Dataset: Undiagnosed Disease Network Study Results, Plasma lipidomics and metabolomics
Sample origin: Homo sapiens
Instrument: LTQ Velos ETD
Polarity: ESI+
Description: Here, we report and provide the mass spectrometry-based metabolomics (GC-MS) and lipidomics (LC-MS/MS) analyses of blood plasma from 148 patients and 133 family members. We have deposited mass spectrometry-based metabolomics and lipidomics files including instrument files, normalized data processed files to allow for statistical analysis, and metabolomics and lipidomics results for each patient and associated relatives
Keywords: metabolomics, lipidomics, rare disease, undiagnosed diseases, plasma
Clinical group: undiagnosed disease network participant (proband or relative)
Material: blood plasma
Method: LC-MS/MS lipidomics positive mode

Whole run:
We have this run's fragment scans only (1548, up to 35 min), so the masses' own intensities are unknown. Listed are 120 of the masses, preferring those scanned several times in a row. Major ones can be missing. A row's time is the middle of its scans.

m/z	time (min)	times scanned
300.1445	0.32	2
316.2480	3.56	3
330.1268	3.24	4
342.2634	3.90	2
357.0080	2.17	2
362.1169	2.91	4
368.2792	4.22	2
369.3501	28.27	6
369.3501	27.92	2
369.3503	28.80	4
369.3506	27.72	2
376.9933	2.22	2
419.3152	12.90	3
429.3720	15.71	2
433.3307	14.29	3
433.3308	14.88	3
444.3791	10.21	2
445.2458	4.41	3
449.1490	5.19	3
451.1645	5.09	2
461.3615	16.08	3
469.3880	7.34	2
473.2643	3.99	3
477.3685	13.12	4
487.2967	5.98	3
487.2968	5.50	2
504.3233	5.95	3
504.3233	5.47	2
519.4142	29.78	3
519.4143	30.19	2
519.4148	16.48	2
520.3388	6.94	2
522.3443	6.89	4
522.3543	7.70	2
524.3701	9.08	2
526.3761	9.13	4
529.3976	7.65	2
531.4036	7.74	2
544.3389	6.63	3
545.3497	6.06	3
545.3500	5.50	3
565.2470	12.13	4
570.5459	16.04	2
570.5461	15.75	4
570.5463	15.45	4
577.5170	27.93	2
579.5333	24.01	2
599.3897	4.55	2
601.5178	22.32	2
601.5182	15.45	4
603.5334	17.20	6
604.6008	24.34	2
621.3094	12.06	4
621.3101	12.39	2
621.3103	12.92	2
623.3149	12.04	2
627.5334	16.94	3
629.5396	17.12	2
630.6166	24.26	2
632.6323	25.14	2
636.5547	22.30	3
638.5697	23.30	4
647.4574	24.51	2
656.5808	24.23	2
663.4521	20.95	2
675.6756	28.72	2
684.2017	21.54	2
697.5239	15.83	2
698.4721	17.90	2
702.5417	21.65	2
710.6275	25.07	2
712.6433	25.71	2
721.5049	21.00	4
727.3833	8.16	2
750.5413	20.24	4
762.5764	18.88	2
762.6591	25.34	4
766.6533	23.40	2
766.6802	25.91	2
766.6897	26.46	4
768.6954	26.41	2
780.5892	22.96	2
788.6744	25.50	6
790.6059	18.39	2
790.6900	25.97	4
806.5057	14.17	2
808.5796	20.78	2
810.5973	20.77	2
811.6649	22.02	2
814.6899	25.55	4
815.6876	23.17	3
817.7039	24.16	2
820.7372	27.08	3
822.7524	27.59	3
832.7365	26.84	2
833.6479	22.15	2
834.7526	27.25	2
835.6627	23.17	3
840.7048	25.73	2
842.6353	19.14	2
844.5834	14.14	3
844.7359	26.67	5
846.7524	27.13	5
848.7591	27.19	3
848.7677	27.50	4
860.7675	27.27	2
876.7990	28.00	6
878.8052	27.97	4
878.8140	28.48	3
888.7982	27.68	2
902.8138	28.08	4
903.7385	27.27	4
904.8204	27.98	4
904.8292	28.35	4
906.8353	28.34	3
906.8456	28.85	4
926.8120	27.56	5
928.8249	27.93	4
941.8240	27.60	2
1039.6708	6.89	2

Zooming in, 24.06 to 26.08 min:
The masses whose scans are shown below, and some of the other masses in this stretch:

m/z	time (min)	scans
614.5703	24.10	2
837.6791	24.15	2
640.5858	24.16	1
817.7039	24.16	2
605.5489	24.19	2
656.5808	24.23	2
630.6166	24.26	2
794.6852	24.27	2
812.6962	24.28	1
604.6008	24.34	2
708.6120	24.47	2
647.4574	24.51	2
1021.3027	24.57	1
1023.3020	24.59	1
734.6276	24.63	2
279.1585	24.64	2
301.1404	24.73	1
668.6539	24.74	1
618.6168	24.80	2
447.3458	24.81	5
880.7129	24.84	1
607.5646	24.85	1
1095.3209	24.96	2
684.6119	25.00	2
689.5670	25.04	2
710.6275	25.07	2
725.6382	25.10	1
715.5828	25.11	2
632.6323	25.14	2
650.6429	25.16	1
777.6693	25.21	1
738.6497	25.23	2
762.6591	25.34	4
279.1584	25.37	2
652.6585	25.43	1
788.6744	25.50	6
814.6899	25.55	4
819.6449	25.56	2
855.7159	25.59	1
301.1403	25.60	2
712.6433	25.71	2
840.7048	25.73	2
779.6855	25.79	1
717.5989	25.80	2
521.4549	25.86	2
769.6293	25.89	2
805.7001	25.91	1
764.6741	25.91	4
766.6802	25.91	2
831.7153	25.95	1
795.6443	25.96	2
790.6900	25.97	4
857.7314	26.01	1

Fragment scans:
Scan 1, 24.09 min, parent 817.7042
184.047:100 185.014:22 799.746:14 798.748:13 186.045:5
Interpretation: Ion formula probably C47H96N2O6P+. The selected precursor is its M+2 isotope peak.

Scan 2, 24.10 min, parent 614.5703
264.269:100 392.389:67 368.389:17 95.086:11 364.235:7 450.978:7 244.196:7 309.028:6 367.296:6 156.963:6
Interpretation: Ion formula probably C37H76NO5+. A better scan would help confirm this.
Peak assignments: m/z 95.086 C7H11+ | m/z 264.269 C18H34N+ | m/z 368.389 C24H50NO+

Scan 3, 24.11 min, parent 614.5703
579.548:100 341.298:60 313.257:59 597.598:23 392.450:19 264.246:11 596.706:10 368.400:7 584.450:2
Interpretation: Ion formula probably C37H76NO5+. A better scan would help confirm this. Some main peaks are unassigned, so the spectrum may be mixed.

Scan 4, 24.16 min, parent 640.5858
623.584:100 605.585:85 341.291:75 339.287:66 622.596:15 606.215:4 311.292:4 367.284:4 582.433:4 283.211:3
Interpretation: Composition C39H78NO5+; not identified further. Likely class: Glycerolipids.

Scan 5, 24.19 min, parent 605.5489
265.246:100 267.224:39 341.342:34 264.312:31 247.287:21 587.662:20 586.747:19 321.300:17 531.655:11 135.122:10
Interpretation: Ion formula probably C39H73O4+.

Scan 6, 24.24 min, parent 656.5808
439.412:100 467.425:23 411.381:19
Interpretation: Composition C39H78NO6+; not identified further. A better scan would help confirm this.

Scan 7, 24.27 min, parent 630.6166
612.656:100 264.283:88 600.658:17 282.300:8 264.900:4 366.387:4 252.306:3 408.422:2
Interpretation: Composition C42H80NO2+; not identified further. A better scan would help confirm this. Some main peaks are unassigned, so the spectrum may be mixed.

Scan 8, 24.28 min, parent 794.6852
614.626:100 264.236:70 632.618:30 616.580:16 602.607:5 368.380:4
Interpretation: Ion C48H92NO7+, likely [M+H-H2O]+ of C48H93NO8; structure open. Likely class: Sphingolipids. A better scan would help confirm this.
Peak assignments: m/z 614.626 C42H80NO+ (C6H12O6 lost) | m/z 616.580 C41H76O3+•

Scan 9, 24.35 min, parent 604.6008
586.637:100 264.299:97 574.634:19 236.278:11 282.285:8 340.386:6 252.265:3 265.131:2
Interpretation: Ion formula probably C40H78NO2+. A better scan would help confirm this. Some main peaks are unassigned, so the spectrum may be mixed.

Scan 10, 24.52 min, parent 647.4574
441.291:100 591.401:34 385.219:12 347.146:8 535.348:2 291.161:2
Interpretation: Likely Irgafos 168, CC(C)(C)c1ccc(OP(Oc2ccc(C(C)(C)C)cc2C(C)(C)C)Oc2ccc(C(C)(C)C)cc2C(C)(C)C)c(C(C)(C)C)c1 (C42H63O3P, [M+H]+). Likely class: Benzene and substituted derivatives.
Ranked candidates for C42H63O3P [M+H]+: Irgafos 168, CC(C)(C)c1ccc(OP(Oc2ccc(C(C)(C)C)cc2C(C)(C)C)Oc2ccc(C(C)(C)C)cc2C(C)(C)C)c(C(C)(C)C)c1, p=0.75 | tris(2,5-dibutylphenyl) phosphite, CCCCc1ccc(CCCC)c(OP(Oc2cc(CCCC)ccc2CCCC)Oc2cc(CCCC)ccc2CCCC)c1, p=0.04 | not listed, p=0.21

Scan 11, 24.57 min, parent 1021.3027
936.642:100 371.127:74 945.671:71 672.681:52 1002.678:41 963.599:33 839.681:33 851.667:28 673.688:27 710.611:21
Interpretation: Ion formula probably C47H54N2NaO22+. This ion alone may not settle the call. Some main peaks are unassigned, so the spectrum may be mixed.

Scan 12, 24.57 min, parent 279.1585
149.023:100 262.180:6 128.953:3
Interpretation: Ion C16H23O4+, likely [M+H]+ of C16H22O4; structure open. Likely class: Benzene and substituted derivatives.
Peak assignments: m/z 149.023 C8H5O3+ (C8H18O lost)

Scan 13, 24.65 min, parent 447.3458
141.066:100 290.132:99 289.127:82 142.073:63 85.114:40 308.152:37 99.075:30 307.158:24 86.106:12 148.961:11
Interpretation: Ion formula probably C28H47O4+. A better scan would help confirm this. Some main peaks are unassigned, so the spectrum may be mixed.

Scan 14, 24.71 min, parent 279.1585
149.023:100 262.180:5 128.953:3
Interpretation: Ion C16H23O4+, likely [M+H]+ of C16H22O4; structure open. Likely class: Benzene and substituted derivatives.
Peak assignments: m/z 149.023 C8H5O3+ (C8H18O lost)

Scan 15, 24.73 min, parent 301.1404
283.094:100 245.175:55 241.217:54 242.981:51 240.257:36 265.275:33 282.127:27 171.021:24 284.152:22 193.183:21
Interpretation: Ion formula probably C16H22NaO4+. A better scan would help confirm this.

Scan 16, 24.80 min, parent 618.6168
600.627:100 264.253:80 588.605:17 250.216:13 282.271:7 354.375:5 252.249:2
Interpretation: Composition C41H80NO2+; not identified further. A better scan would help confirm this. Some main peaks are unassigned, so the spectrum may be mixed.

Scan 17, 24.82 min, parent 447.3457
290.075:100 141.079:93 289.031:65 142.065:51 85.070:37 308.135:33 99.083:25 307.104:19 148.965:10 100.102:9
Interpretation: Ion formula probably C28H47O4+. A better scan would help confirm this. Some main peaks are unassigned, so the spectrum may be mixed.

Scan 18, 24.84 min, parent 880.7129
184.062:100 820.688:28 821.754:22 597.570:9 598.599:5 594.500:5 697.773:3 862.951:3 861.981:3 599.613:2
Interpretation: Ion formula probably C52H99NO7P+. A better scan would help confirm this.

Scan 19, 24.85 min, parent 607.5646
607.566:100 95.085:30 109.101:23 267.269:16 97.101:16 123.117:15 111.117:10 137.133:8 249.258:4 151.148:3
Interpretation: Composition C39H75O4+; not identified further. Likely class: Glycerolipids.
Peak assignments: m/z 95.085 C7H11+ | m/z 97.101 C7H13+ | m/z 109.101 C8H13+ | m/z 111.117 C8H15+ | m/z 123.117 C9H15+ | m/z 137.133 C10H17+ | m/z 151.148 C11H19+ | m/z 249.258 C18H33+ | m/z 267.269 C18H35O+ | m/z 607.566 C39H75O4+ precursor

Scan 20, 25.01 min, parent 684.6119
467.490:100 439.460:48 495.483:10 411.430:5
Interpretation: Composition C41H82NO6+; not identified further. A better scan would help confirm this.

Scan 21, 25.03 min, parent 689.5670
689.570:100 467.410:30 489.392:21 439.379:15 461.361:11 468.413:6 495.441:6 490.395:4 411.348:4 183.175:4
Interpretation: Ion formula probably C41H78NaO6+.
Peak assignments: m/z 183.175 C12H23O+ | m/z 411.348 C25H47O4+ | m/z 439.379 C27H51O4+ | m/z 461.361 C27H50NaO4+ | m/z 467.410 C29H55O4+ | m/z 489.392 C29H54NaO4+ | m/z 689.570 C41H78NaO6+ precursor

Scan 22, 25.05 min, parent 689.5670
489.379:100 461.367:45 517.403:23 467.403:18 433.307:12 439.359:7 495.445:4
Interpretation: Composition C41H78NaO6+; not identified further. A better scan would help confirm this. Some main peaks are unassigned, so the spectrum may be mixed.

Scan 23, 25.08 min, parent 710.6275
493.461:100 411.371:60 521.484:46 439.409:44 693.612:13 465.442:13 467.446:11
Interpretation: Composition C43H84NO6+; not identified further. Likely class: Glycerolipids. A better scan would help confirm this.
Peak assignments: m/z 467.446 C30H59O3+ | m/z 493.461 C32H61O3+

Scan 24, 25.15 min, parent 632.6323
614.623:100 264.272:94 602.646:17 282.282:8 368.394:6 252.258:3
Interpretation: Ion formula probably C42H82NO2+. A better scan would help confirm this. Some main peaks are unassigned, so the spectrum may be mixed.

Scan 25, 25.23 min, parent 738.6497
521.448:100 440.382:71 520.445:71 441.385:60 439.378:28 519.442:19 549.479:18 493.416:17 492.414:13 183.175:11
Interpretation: Not annotated.

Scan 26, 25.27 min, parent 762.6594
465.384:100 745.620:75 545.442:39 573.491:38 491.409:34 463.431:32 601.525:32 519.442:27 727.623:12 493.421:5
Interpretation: Composition C47H88NO6+; not identified further.

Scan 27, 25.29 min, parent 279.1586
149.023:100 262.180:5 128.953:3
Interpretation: Ion C16H23O4+, likely [M+H]+ of C16H22O4; structure open. Likely class: Benzene and substituted derivatives.
Peak assignments: m/z 149.023 C8H5O3+ (C8H18O lost)

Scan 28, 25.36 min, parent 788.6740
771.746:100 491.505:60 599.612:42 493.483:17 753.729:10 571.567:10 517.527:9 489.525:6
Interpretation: Ion formula probably C49H90NO6+.
Peak assignments: m/z 571.567 C36H75O4+ | m/z 599.612 C42H79O+ (C7H11NO5 lost)

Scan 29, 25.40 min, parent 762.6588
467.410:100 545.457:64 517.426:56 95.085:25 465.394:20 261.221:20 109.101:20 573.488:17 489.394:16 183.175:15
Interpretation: Level 3: TG 44:3 | C47H84O6 | [M+NH4]+.
Peak assignments: m/z 95.085 C7H11+ | m/z 109.101 C8H13+ | m/z 183.175 C12H23O+ | m/z 261.221 C18H29O+ | m/z 465.394 C29H53O4+ | m/z 467.410 C29H55O4+ | m/z 489.394 C31H53O4+ | m/z 517.426 C33H57O4+ | m/z 545.457 C35H61O4+ | m/z 573.488 C37H65O4+ (C10H23NO2 lost)

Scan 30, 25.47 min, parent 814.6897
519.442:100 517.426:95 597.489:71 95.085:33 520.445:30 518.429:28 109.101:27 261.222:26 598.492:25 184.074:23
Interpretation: triacylglycerol; TG 48:5; C51H88O6; [M+NH4]+.
Peak assignments: m/z 95.085 C7H11+ | m/z 109.101 C8H13+ | m/z 261.222 C18H29O+ | m/z 517.426 C33H57O4+ | m/z 519.442 C33H59O4+ | m/z 597.489 C39H65O4+

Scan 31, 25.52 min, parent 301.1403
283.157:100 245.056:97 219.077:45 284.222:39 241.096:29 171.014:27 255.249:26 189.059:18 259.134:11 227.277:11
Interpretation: Ion formula probably C16H22NaO4+. A better scan would help confirm this.

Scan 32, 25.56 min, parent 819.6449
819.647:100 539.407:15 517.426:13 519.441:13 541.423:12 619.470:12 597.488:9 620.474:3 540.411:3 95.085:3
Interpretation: Comes out with scan 30, and together they fit one molecule, C51H88O6, as [M+NH4]+ there and [M+Na]+ here. That would make the ion C51H88NaO6+.
Peak assignments: m/z 95.085 C7H11+ | m/z 619.470 C39H64NaO4+ | m/z 819.647 C51H88NaO6+ precursor

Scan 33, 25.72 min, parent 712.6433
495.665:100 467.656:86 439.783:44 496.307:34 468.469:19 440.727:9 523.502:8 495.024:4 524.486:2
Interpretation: Composition C43H86NO6+; not identified further. A better scan would help confirm this. Some main peaks are unassigned, so the spectrum may be mixed.

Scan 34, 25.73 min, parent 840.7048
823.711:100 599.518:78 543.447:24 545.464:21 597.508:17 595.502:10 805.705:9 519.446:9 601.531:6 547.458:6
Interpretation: Ion formula probably C53H94NO6+. A better scan would help confirm this.

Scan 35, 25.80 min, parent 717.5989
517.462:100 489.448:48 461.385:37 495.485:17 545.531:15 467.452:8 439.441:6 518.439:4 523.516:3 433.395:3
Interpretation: Ion C43H82NaO6+, likely [M+Na]+ of C43H82O6; structure open. Likely class: Glycerolipids. A better scan would help confirm this.
Peak assignments: m/z 461.385 C26H53O6+ | m/z 545.531 C37H69O2+ (C6H13NaO4 lost)

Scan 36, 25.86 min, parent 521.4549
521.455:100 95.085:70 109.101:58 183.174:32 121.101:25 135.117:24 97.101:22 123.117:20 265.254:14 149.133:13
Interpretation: Composition C33H61O4+; not identified further. Likely class: Glycerolipids.
Peak assignments: m/z 95.085 C7H11+ | m/z 97.101 C7H13+ | m/z 109.101 C8H13+ | m/z 121.101 C9H13+ | m/z 123.117 C9H15+ | m/z 135.117 C10H15+ | m/z 149.133 C11H17+ | m/z 183.174 C12H23O+ | m/z 265.254 C18H33O+ | m/z 521.455 C33H61O4+ precursor

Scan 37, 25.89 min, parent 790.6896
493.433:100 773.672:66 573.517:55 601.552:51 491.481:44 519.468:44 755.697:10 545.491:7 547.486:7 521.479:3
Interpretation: Composition C49H92NO6+; not identified further.

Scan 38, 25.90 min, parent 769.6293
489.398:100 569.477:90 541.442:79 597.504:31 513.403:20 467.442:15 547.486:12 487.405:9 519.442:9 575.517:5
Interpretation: Composition C47H86NaO6+; not identified further. Likely class: Glycerolipids. A better scan would help confirm this.
Peak assignments: m/z 519.442 C33H59O4+ | m/z 541.442 C30H62NaO6+ | m/z 547.486 C37H64NaO+ | m/z 575.517 C39H68NaO+ (C8H18O5 lost) | m/z 597.504 C34H70NaO6+ (C13H16 lost)

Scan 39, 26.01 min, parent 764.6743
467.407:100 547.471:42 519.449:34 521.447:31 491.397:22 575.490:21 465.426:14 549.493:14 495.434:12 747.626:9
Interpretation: Composition C47H90NO6+; not identified further. Likely class: Glycerolipids.
Peak assignments: m/z 467.407 C29H55O4+ | m/z 491.397 C30H53NO4+• | m/z 521.447 C32H59NO4+• | m/z 547.471 C35H63O4+ | m/z 575.490 C36H65NO4+•

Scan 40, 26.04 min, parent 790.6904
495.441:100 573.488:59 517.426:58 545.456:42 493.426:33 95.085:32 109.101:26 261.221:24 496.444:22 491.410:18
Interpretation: Level 3: TG 46:3 | C49H88O6 | [M+NH4]+. Only the total of carbons and double bonds is known.
Peak assignments: m/z 95.085 C7H11+ | m/z 109.101 C8H13+ | m/z 261.221 C18H29O+ | m/z 491.410 C31H55O4+ | m/z 493.426 C31H57O4+ | m/z 495.441 C31H59O4+ | m/z 517.426 C33H57O4+ | m/z 545.456 C35H61O4+ | m/z 573.488 C37H65O4+

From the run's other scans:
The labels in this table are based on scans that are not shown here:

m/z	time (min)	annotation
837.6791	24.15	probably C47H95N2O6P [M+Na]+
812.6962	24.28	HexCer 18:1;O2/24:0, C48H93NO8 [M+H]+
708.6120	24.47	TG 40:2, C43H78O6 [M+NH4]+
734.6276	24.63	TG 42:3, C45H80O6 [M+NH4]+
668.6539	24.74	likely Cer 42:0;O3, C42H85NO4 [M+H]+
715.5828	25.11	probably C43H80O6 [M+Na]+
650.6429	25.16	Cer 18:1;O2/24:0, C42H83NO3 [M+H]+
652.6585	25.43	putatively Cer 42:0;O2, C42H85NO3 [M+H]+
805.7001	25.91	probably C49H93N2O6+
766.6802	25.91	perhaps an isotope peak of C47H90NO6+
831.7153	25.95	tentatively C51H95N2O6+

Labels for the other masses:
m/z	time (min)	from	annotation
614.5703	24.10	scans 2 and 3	tentatively C37H76NO5+
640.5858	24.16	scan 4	C39H78NO5+
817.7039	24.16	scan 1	perhaps an isotope peak of C47H96N2O6P+
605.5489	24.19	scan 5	tentatively C39H73O4+
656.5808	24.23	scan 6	probably C39H78NO6+
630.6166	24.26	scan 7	probably C42H80NO2+ (the spectrum may be mixed)
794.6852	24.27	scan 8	probably C48H93NO8 [M+H-H2O]+
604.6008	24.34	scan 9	tentatively C40H78NO2+ (the spectrum may be mixed)
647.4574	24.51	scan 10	likely Irgafos 168, C42H63O3P [M+H]+, usually a lab contaminant
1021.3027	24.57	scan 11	tentatively C47H54N2NaO22+ (the spectrum may be mixed)
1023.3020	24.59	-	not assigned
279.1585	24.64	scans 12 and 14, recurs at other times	probably C16H22O4 [M+H]+ (perhaps background, or a peak's tail)
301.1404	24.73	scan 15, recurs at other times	tentatively C16H22NaO4+ (perhaps background, or a peak's tail)
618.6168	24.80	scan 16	probably C41H80NO2+ (the spectrum may be mixed)
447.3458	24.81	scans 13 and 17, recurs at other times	tentatively C28H47O4+ (the spectrum may be mixed) (perhaps background, or a peak's tail)
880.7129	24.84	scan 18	tentatively C52H99NO7P+
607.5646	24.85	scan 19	C39H75O4+
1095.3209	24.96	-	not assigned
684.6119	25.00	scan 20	probably C41H82NO6+
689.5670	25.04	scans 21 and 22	tentatively C41H78NaO6+
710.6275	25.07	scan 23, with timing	probably [M+NH4]+ of the molecule that gives 715.5828 (C43H80O6)
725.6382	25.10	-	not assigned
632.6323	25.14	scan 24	tentatively C42H82NO2+ (the spectrum may be mixed)
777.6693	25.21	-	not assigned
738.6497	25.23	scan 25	not assigned
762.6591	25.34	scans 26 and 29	TG 44:3, C47H84O6 [M+NH4]+
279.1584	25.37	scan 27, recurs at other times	probably C16H22O4 [M+H]+ (perhaps background, or a peak's tail)
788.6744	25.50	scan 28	tentatively C49H90NO6+
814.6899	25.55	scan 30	TG 48:5, C51H88O6 [M+NH4]+
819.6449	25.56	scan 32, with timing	probably [M+Na]+ of the molecule that gives 814.6899 (TG 48:5)
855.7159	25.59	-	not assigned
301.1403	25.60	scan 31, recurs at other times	tentatively C16H22NaO4+ (perhaps background, or a peak's tail)
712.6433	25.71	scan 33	probably C43H86NO6+ (the spectrum may be mixed)
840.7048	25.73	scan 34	tentatively C53H94NO6+
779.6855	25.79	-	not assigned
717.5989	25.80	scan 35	probably C43H82O6 [M+Na]+
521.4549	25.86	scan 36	C33H61O4+
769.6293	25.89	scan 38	probably C47H86NaO6+
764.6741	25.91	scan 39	C47H90NO6+
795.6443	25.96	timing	probably [M+Na]+ of the molecule that gives 790.6900 (TG 46:3)
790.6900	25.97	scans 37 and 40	TG 46:3, C49H88O6 [M+NH4]+
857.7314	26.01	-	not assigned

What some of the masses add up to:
- At 25.11 min, 2 masses probably come from one molecule, C43H80O6: 715.5828 [M+Na]+ and 710.6275 [M+NH4]+.
- At 25.55 min, 2 masses probably come from one molecule, TG 48:5 (C51H88O6): 814.6899 [M+NH4]+ and 819.6449 [M+Na]+.
- At 25.97 min, 2 masses probably come from one molecule, TG 46:3 (C49H88O6): 790.6900 [M+NH4]+ and 795.6443 [M+Na]+.